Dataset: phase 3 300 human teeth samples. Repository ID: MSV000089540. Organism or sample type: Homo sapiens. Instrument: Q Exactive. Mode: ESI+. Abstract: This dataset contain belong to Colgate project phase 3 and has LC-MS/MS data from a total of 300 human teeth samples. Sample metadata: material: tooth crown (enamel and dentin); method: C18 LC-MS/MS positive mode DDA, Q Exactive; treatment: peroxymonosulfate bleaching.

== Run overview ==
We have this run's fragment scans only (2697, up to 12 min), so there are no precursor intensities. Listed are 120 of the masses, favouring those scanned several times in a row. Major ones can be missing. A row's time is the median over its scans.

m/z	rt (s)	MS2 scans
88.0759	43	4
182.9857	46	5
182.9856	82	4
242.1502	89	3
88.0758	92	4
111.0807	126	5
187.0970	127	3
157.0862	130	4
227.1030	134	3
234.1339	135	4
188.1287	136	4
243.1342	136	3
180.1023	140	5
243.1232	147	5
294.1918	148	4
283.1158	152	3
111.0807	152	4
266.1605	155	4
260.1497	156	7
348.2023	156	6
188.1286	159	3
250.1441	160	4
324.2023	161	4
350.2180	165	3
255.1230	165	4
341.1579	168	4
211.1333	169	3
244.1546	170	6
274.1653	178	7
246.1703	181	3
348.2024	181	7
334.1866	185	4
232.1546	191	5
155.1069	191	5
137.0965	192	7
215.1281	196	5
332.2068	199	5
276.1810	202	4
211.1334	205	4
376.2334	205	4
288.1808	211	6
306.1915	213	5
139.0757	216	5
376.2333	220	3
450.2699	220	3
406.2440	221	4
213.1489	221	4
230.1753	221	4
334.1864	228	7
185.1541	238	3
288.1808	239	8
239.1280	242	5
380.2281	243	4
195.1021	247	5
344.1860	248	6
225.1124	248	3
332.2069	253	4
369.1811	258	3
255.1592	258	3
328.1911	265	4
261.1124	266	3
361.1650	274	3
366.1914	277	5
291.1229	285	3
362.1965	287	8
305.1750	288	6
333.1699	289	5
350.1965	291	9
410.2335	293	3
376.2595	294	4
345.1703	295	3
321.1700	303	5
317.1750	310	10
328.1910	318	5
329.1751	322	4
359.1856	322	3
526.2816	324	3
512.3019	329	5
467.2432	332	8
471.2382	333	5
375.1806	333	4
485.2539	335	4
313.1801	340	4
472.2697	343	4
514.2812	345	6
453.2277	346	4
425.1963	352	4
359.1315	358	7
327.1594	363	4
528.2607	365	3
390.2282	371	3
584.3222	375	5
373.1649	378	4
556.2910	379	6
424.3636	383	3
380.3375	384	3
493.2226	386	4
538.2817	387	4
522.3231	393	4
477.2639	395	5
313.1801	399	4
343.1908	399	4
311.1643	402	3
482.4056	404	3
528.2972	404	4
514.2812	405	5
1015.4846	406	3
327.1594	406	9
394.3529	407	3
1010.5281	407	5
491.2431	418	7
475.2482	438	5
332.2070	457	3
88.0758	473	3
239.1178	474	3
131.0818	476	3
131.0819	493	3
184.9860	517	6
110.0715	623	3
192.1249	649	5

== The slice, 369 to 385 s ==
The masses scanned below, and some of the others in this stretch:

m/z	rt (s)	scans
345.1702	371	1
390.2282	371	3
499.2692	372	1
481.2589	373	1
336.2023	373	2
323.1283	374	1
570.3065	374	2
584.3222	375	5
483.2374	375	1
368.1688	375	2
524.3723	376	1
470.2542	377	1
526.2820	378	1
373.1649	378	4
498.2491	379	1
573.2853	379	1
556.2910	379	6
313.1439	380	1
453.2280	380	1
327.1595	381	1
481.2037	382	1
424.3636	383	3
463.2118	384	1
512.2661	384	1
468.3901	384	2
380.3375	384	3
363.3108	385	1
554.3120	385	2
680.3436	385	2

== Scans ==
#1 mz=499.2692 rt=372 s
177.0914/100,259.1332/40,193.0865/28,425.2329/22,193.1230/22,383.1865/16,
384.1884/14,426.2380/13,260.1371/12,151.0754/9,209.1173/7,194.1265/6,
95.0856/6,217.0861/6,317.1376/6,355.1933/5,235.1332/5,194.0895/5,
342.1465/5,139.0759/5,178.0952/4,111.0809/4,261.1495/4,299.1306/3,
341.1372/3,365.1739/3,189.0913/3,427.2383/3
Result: Tentative composition C29H39O7+. (p = 0.80).
Chance of each structure for C29H38O7 [M+H]+:
- CCCc1c(OCCCOc2ccc3c(c2CCC)OC(CCC(=O)O)CC3)ccc(C(C)=O)c1O, p=13%
- other, p=87%
Peak formulas, by exact mass:
- m/z 425.2329 C26H33O5+ (C3H6O2 lost)
- m/z 383.1865 C23H27O5+
- m/z 259.1332 C16H19O3+
- m/z 235.1332 C14H19O3+
- m/z 217.0861 C13H13O3+
- m/z 209.1173 C12H17O3+
- m/z 193.1230 C12H17O2+
- m/z 193.0865 C11H13O3+
- m/z 177.0914 C11H13O2+
- m/z 151.0754 C9H11O2+
- m/z 139.0759 C8H11O2+
- m/z 95.0856 C7H11+

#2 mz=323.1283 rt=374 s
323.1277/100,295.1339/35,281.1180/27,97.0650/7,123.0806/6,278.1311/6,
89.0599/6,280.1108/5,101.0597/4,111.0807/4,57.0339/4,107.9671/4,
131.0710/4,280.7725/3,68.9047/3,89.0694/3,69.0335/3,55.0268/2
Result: Composition C20H19O4+; not identified further. (p = 1.00).
Peak formulas, by exact mass:
- m/z 323.1277 C20H19O4+ (precursor)
- m/z 295.1339 C19H19O3+ (CO lost)
- m/z 281.1180 C18H17O3+ (C2H2O lost)
- m/z 280.1108 C18H16O3+•
- m/z 278.1311 C19H18O2+•
- m/z 131.0710 C6H11O3+
- m/z 111.0807 C7H11O+
- m/z 101.0597 C5H9O2+
- m/z 97.0650 C6H9O+
- m/z 69.0335 C4H5O+
- m/z 57.0339 C3H5O+

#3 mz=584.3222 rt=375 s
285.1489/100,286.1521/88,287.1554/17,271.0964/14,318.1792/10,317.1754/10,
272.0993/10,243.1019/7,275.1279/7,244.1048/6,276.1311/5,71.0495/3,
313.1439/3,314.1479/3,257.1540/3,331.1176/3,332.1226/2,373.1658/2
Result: Tentative composition C33H46NO8+. (p = 0.51).
Peak formulas, by exact mass:
- m/z 317.1754 C19H25O4+
- m/z 285.1489 C18H21O3+
- m/z 275.1279 C16H19O4+
- m/z 271.0964 C16H15O4+
- m/z 243.1019 C15H15O3+

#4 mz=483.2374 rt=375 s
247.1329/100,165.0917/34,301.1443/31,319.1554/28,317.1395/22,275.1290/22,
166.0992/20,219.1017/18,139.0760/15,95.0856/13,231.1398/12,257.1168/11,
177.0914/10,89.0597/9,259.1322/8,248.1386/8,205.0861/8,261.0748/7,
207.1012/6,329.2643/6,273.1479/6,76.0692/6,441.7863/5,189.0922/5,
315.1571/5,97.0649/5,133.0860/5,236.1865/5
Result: Low-mass fragments fit 139.0760 C8H11O2+, 97.0649 C6H9O+, 95.0856 C7H11+, 89.0597 C4H9O2+. No formula scored well. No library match.

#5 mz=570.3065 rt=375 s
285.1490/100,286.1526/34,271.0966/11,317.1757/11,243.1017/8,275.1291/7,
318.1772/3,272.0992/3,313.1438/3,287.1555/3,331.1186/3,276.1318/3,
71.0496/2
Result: No formula scored well. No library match.

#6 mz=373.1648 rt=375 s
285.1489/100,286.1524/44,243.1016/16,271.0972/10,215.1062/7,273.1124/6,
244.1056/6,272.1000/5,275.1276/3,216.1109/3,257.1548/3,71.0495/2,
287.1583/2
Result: Tentative composition C21H25O6+. (p = 0.81).
Peak formulas, by exact mass:
- m/z 285.1489 C18H21O3+ (C3H4O3 lost)
- m/z 273.1124 C16H17O4+
- m/z 271.0972 C16H15O4+
- m/z 243.1016 C15H15O3+

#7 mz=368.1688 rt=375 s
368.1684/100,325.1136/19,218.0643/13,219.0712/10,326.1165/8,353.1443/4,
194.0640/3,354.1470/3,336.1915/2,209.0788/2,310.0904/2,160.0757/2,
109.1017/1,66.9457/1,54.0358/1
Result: C22H26NO2S+; most likely C22H25NO2S as [M+H]+. No structure assigned. This scan alone may not settle the call. (p = 0.75).
Peak formulas, by exact mass:
- m/z 368.1684 C22H26NO2S+ (precursor)
- m/z 353.1443 C21H23NO2S+•
- m/z 325.1136 C19H19NO2S+•
- m/z 310.0904 C18H16NO2S+ (C4H10 lost)
- m/z 219.0712 C12H13NOS+•
- m/z 218.0643 C12H12NOS+
- m/z 194.0640 C10H12NOS+
- m/z 160.0757 C10H10NO+
- m/z 109.1017 C8H13+

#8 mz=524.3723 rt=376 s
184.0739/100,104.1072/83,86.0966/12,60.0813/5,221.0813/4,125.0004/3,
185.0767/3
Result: [M+H]+ of LPC 18:0, C26H54NO7P (rule-based lipid annotation).
Peak formulas, by exact mass:
- m/z 221.0813 C12H13O4+
- m/z 184.0739 C5H15NO4P+
- m/z 104.1072 C5H14NO+
- m/z 86.0966 C5H12N+
- m/z 60.0813 C3H10N+

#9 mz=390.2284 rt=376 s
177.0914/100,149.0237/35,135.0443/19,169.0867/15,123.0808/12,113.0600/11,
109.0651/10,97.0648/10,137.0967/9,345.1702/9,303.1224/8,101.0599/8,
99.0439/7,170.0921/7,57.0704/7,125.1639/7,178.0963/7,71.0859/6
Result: Tentative composition C22H32NO5+. (p = 0.54).
Chance of each structure for C22H28O5 [M+NH4]+:
- Pyrethrin II, C=CC=CCC1=C(C)C(OC(=O)C2C(C=C(C)C(=O)OC)C2(C)C)CC1=O, p=14%
- other, p=86%
Peak formulas, by exact mass:
- m/z 345.1702 C20H25O5+ (C2H7N lost)
- m/z 303.1224 C17H19O5+ (C5H13N lost)
- m/z 177.0914 C11H13O2+
- m/z 169.0867 C9H13O3+
- m/z 149.0237 C8H5O3+
- m/z 137.0967 C9H13O+
- m/z 135.0443 C8H7O2+
- m/z 113.0600 C6H9O2+
- m/z 109.0651 C7H9O+
- m/z 101.0599 C5H9O2+
- m/z 99.0439 C5H7O2+
- m/z 97.0648 C6H9O+
- m/z 71.0859 C5H11+
- m/z 57.0704 C4H9+

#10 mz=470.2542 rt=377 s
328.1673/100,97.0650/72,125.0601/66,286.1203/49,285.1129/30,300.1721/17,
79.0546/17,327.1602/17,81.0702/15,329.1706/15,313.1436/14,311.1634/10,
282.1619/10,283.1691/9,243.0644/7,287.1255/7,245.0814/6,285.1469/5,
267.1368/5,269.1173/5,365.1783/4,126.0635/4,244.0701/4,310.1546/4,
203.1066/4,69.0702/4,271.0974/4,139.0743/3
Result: C27H36NO6+; most likely C27H32O6 as [M+NH4]+. No structure assigned. (p = 0.90).
Peak formulas, by exact mass:
- m/z 328.1673 C20H24O4+•
- m/z 327.1602 C20H23O4+
- m/z 313.1436 C19H21O4+
- m/z 300.1721 C19H24O3+•
- m/z 286.1203 C17H18O4+•
- m/z 285.1129 C17H17O4+
- m/z 283.1691 C19H23O2+
- m/z 282.1619 C19H22O2+•
- m/z 269.1173 C17H17O3+
- m/z 245.0814 C14H13O4+
- m/z 125.0601 C7H9O2+
- m/z 97.0650 C6H9O+
- m/z 81.0702 C6H9+
- m/z 79.0546 C6H7+

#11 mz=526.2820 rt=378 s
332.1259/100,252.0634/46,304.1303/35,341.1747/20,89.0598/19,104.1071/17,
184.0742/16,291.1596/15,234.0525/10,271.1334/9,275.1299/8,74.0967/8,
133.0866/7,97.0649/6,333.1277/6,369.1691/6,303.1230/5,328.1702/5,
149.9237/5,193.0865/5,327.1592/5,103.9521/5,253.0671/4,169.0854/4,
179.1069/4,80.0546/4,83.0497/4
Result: Low-mass fragments fit 133.0866 C6H13O3+, 104.1071 C5H14NO+, 97.0649 C6H9O+, 89.0598 C4H9O2+, 74.0967 C4H12N+. Often a marker: 104.1071 (choline), 89.0598 (polyethylene glycol unit); isomers are possible. No formula scored well. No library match.

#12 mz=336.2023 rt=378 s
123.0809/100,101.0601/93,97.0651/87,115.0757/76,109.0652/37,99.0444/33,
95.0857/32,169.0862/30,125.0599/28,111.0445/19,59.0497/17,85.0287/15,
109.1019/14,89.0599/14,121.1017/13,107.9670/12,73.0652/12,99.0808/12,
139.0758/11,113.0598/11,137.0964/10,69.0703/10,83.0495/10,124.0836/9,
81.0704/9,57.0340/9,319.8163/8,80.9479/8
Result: C15H30NO7+; most likely C15H26O7 as [M+NH4]+. No structure assigned. (p = 0.87).
Peak formulas, by exact mass:
- m/z 169.0862 C9H13O3+
- m/z 139.0758 C8H11O2+
- m/z 137.0964 C9H13O+
- m/z 125.0599 C7H9O2+
- m/z 121.1017 C9H13+
- m/z 115.0757 C6H11O2+
- m/z 113.0598 C6H9O2+
- m/z 111.0445 C6H7O2+
- m/z 109.1019 C8H13+
- m/z 109.0652 C7H9O+
- m/z 101.0601 C5H9O2+
- m/z 99.0808 C6H11O+
- m/z 99.0444 C5H7O2+
- m/z 97.0651 C6H9O+
- m/z 95.0857 C7H11+
- m/z 89.0599 C4H9O2+
- m/z 85.0287 C4H5O2+
- m/z 83.0495 C5H7O+
- m/z 81.0704 C6H9+
- m/z 73.0652 C4H9O+
- m/z 69.0703 C5H9+
- m/z 59.0497 C3H7O+
- m/z 57.0340 C3H5O+

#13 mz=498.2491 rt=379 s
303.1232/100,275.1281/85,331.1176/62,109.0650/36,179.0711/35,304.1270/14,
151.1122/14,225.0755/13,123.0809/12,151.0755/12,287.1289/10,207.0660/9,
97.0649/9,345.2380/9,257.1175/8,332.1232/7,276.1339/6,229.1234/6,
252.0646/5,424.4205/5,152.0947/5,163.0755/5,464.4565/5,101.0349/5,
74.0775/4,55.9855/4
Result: Low-mass fragments fit 151.1122 C10H15O+, 109.0650 C7H9O+, 97.0649 C6H9O+. No formula scored well. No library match.

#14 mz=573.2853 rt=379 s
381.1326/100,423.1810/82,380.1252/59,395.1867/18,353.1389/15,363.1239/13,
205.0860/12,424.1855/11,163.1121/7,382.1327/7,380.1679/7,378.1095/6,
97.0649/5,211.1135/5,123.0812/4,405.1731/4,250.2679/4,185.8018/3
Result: Low-mass fragments fit 163.1121 C11H15O+, 97.0649 C6H9O+. No formula scored well. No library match.

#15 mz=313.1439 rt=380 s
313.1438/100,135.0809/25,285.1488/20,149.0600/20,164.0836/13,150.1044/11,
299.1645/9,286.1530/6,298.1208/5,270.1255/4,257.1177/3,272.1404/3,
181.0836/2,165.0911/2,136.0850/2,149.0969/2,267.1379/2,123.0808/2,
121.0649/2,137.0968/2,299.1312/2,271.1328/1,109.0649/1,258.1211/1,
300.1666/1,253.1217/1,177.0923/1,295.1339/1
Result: Composition C19H21O4+; not identified further. (p = 0.99).
Peak formulas, by exact mass:
- m/z 313.1438 C19H21O4+ (precursor)
- m/z 298.1208 C18H18O4+•
- m/z 285.1488 C18H21O3+ (CO lost)
- m/z 272.1404 C17H20O3+•
- m/z 271.1328 C17H19O3+ (C2H2O lost)
- m/z 270.1255 C17H18O3+•
- m/z 267.1379 C18H19O2+ (CH2O2 lost)
- m/z 257.1177 C16H17O3+ (C3H4O lost)
- m/z 165.0911 C10H13O2+
- m/z 164.0836 C10H12O2+•
- m/z 150.1044 C10H14O+•
- m/z 149.0969 C10H13O+
- m/z 149.0600 C9H9O2+
- m/z 137.0968 C9H13O+
- m/z 135.0809 C9H11O+
- m/z 121.0649 C8H9O+
- m/z 109.0649 C7H9O+

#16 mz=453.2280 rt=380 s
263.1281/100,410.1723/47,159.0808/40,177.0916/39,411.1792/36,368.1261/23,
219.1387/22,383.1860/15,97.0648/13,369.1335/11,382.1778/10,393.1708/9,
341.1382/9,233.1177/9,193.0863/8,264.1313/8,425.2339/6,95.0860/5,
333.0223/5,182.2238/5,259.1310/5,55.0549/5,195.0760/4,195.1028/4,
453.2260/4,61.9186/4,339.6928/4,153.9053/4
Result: Tentative composition C27H33O6+. This ion alone may not settle the call. (p = 0.59).
Peak formulas, by exact mass:
- m/z 453.2260 C27H33O6+ (precursor)
- m/z 425.2339 C26H33O5+ (CO lost)
- m/z 410.1723 C24H26O6+•
- m/z 393.1708 C24H25O5+ (C3H8O lost)
- m/z 383.1860 C23H27O5+ (C4H6O lost)
- m/z 369.1335 C21H21O6+ (C6H12 lost)
- m/z 368.1261 C21H20O6+•
- m/z 341.1382 C20H21O5+
- m/z 263.1281 C15H19O4+
- m/z 233.1177 C14H17O3+
- m/z 219.1387 C14H19O2+
- m/z 195.1028 C11H15O3+
- m/z 193.0863 C11H13O3+
- m/z 177.0916 C11H13O2+
- m/z 159.0808 C11H11O+
- m/z 97.0648 C6H9O+
- m/z 95.0860 C7H11+
- m/z 55.0549 C4H7+

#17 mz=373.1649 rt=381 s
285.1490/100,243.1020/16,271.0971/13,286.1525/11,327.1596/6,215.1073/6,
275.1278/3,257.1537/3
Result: Tentative composition C21H25O6+. (p = 0.81).
Peak formulas, by exact mass:
- m/z 327.1596 C20H23O4+ (CH2O2 lost)
- m/z 285.1490 C18H21O3+ (C3H4O3 lost)
- m/z 271.0971 C16H15O4+
- m/z 243.1020 C15H15O3+
- m/z 215.1073 C14H15O2+

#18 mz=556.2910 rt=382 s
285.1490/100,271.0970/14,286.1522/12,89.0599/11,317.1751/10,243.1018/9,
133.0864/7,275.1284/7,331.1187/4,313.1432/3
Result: Low-mass fragments fit 133.0864 C6H13O3+, 89.0599 C4H9O2+. No formula scored well. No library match.

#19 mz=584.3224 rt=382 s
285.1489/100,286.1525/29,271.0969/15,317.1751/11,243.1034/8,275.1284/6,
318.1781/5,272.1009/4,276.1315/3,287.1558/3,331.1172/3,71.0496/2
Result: Tentative composition C33H46NO8+. (p = 0.51).
Peak formulas, by exact mass:
- m/z 317.1751 C19H25O4+
- m/z 285.1489 C18H21O3+
- m/z 275.1284 C16H19O4+
- m/z 271.0969 C16H15O4+

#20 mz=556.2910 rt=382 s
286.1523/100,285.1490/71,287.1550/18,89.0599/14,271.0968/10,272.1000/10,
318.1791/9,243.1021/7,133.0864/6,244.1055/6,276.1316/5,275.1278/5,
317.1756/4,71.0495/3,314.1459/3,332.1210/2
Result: Low-mass fragments fit 133.0864 C6H13O3+, 89.0599 C4H9O2+. No formula scored well. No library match.

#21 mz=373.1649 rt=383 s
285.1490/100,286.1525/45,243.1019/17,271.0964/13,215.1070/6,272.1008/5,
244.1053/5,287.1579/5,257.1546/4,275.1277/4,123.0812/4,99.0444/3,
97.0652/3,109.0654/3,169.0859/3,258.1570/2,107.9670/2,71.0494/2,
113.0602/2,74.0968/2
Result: Tentative composition C21H25O6+. (p = 0.81).
Peak formulas, by exact mass:
- m/z 285.1490 C18H21O3+ (C3H4O3 lost)
- m/z 271.0964 C16H15O4+
- m/z 243.1019 C15H15O3+
- m/z 215.1070 C14H15O2+

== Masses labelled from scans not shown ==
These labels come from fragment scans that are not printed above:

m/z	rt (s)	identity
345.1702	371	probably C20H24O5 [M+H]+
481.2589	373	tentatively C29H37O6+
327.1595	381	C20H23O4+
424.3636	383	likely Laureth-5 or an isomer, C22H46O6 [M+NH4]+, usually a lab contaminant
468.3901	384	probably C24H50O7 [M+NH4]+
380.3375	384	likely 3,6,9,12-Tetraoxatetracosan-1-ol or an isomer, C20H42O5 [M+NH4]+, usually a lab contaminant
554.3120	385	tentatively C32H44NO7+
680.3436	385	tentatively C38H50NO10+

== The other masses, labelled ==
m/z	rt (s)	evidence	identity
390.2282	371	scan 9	tentatively C22H32NO5+
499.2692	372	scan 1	tentatively C29H39O7+
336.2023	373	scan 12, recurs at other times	probably C15H26O7 [M+NH4]+ (perhaps background, or a peak's tail)
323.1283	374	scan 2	C20H19O4+
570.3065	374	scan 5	unassigned
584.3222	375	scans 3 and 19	tentatively C33H46NO8+
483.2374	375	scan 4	unassigned
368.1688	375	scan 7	probably C22H25NO2S [M+H]+
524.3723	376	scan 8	LPC 18:0, C26H54NO7P [M+H]+
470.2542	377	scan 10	probably C27H32O6 [M+NH4]+
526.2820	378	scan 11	unassigned
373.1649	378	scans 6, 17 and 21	tentatively C21H25O6+
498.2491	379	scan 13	unassigned
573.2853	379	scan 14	unassigned
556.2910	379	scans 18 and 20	unassigned
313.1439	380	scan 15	C19H21O4+
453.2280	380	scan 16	tentatively C27H33O6+
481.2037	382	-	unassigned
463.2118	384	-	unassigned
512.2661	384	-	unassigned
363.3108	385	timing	probably [M+H]+ of the molecule that gives 380.3375 (likely 3,6,9,12-Tetraoxatetracosan-1-ol or an isomer), usually a lab contaminant

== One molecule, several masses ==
- At 384 s, 2 masses probably come from one molecule, likely 3,6,9,12-Tetraoxatetracosan-1-ol or an isomer (C20H42O5), usually a lab contaminant: 380.3375 [M+NH4]+ and 363.3108 [M+H]+.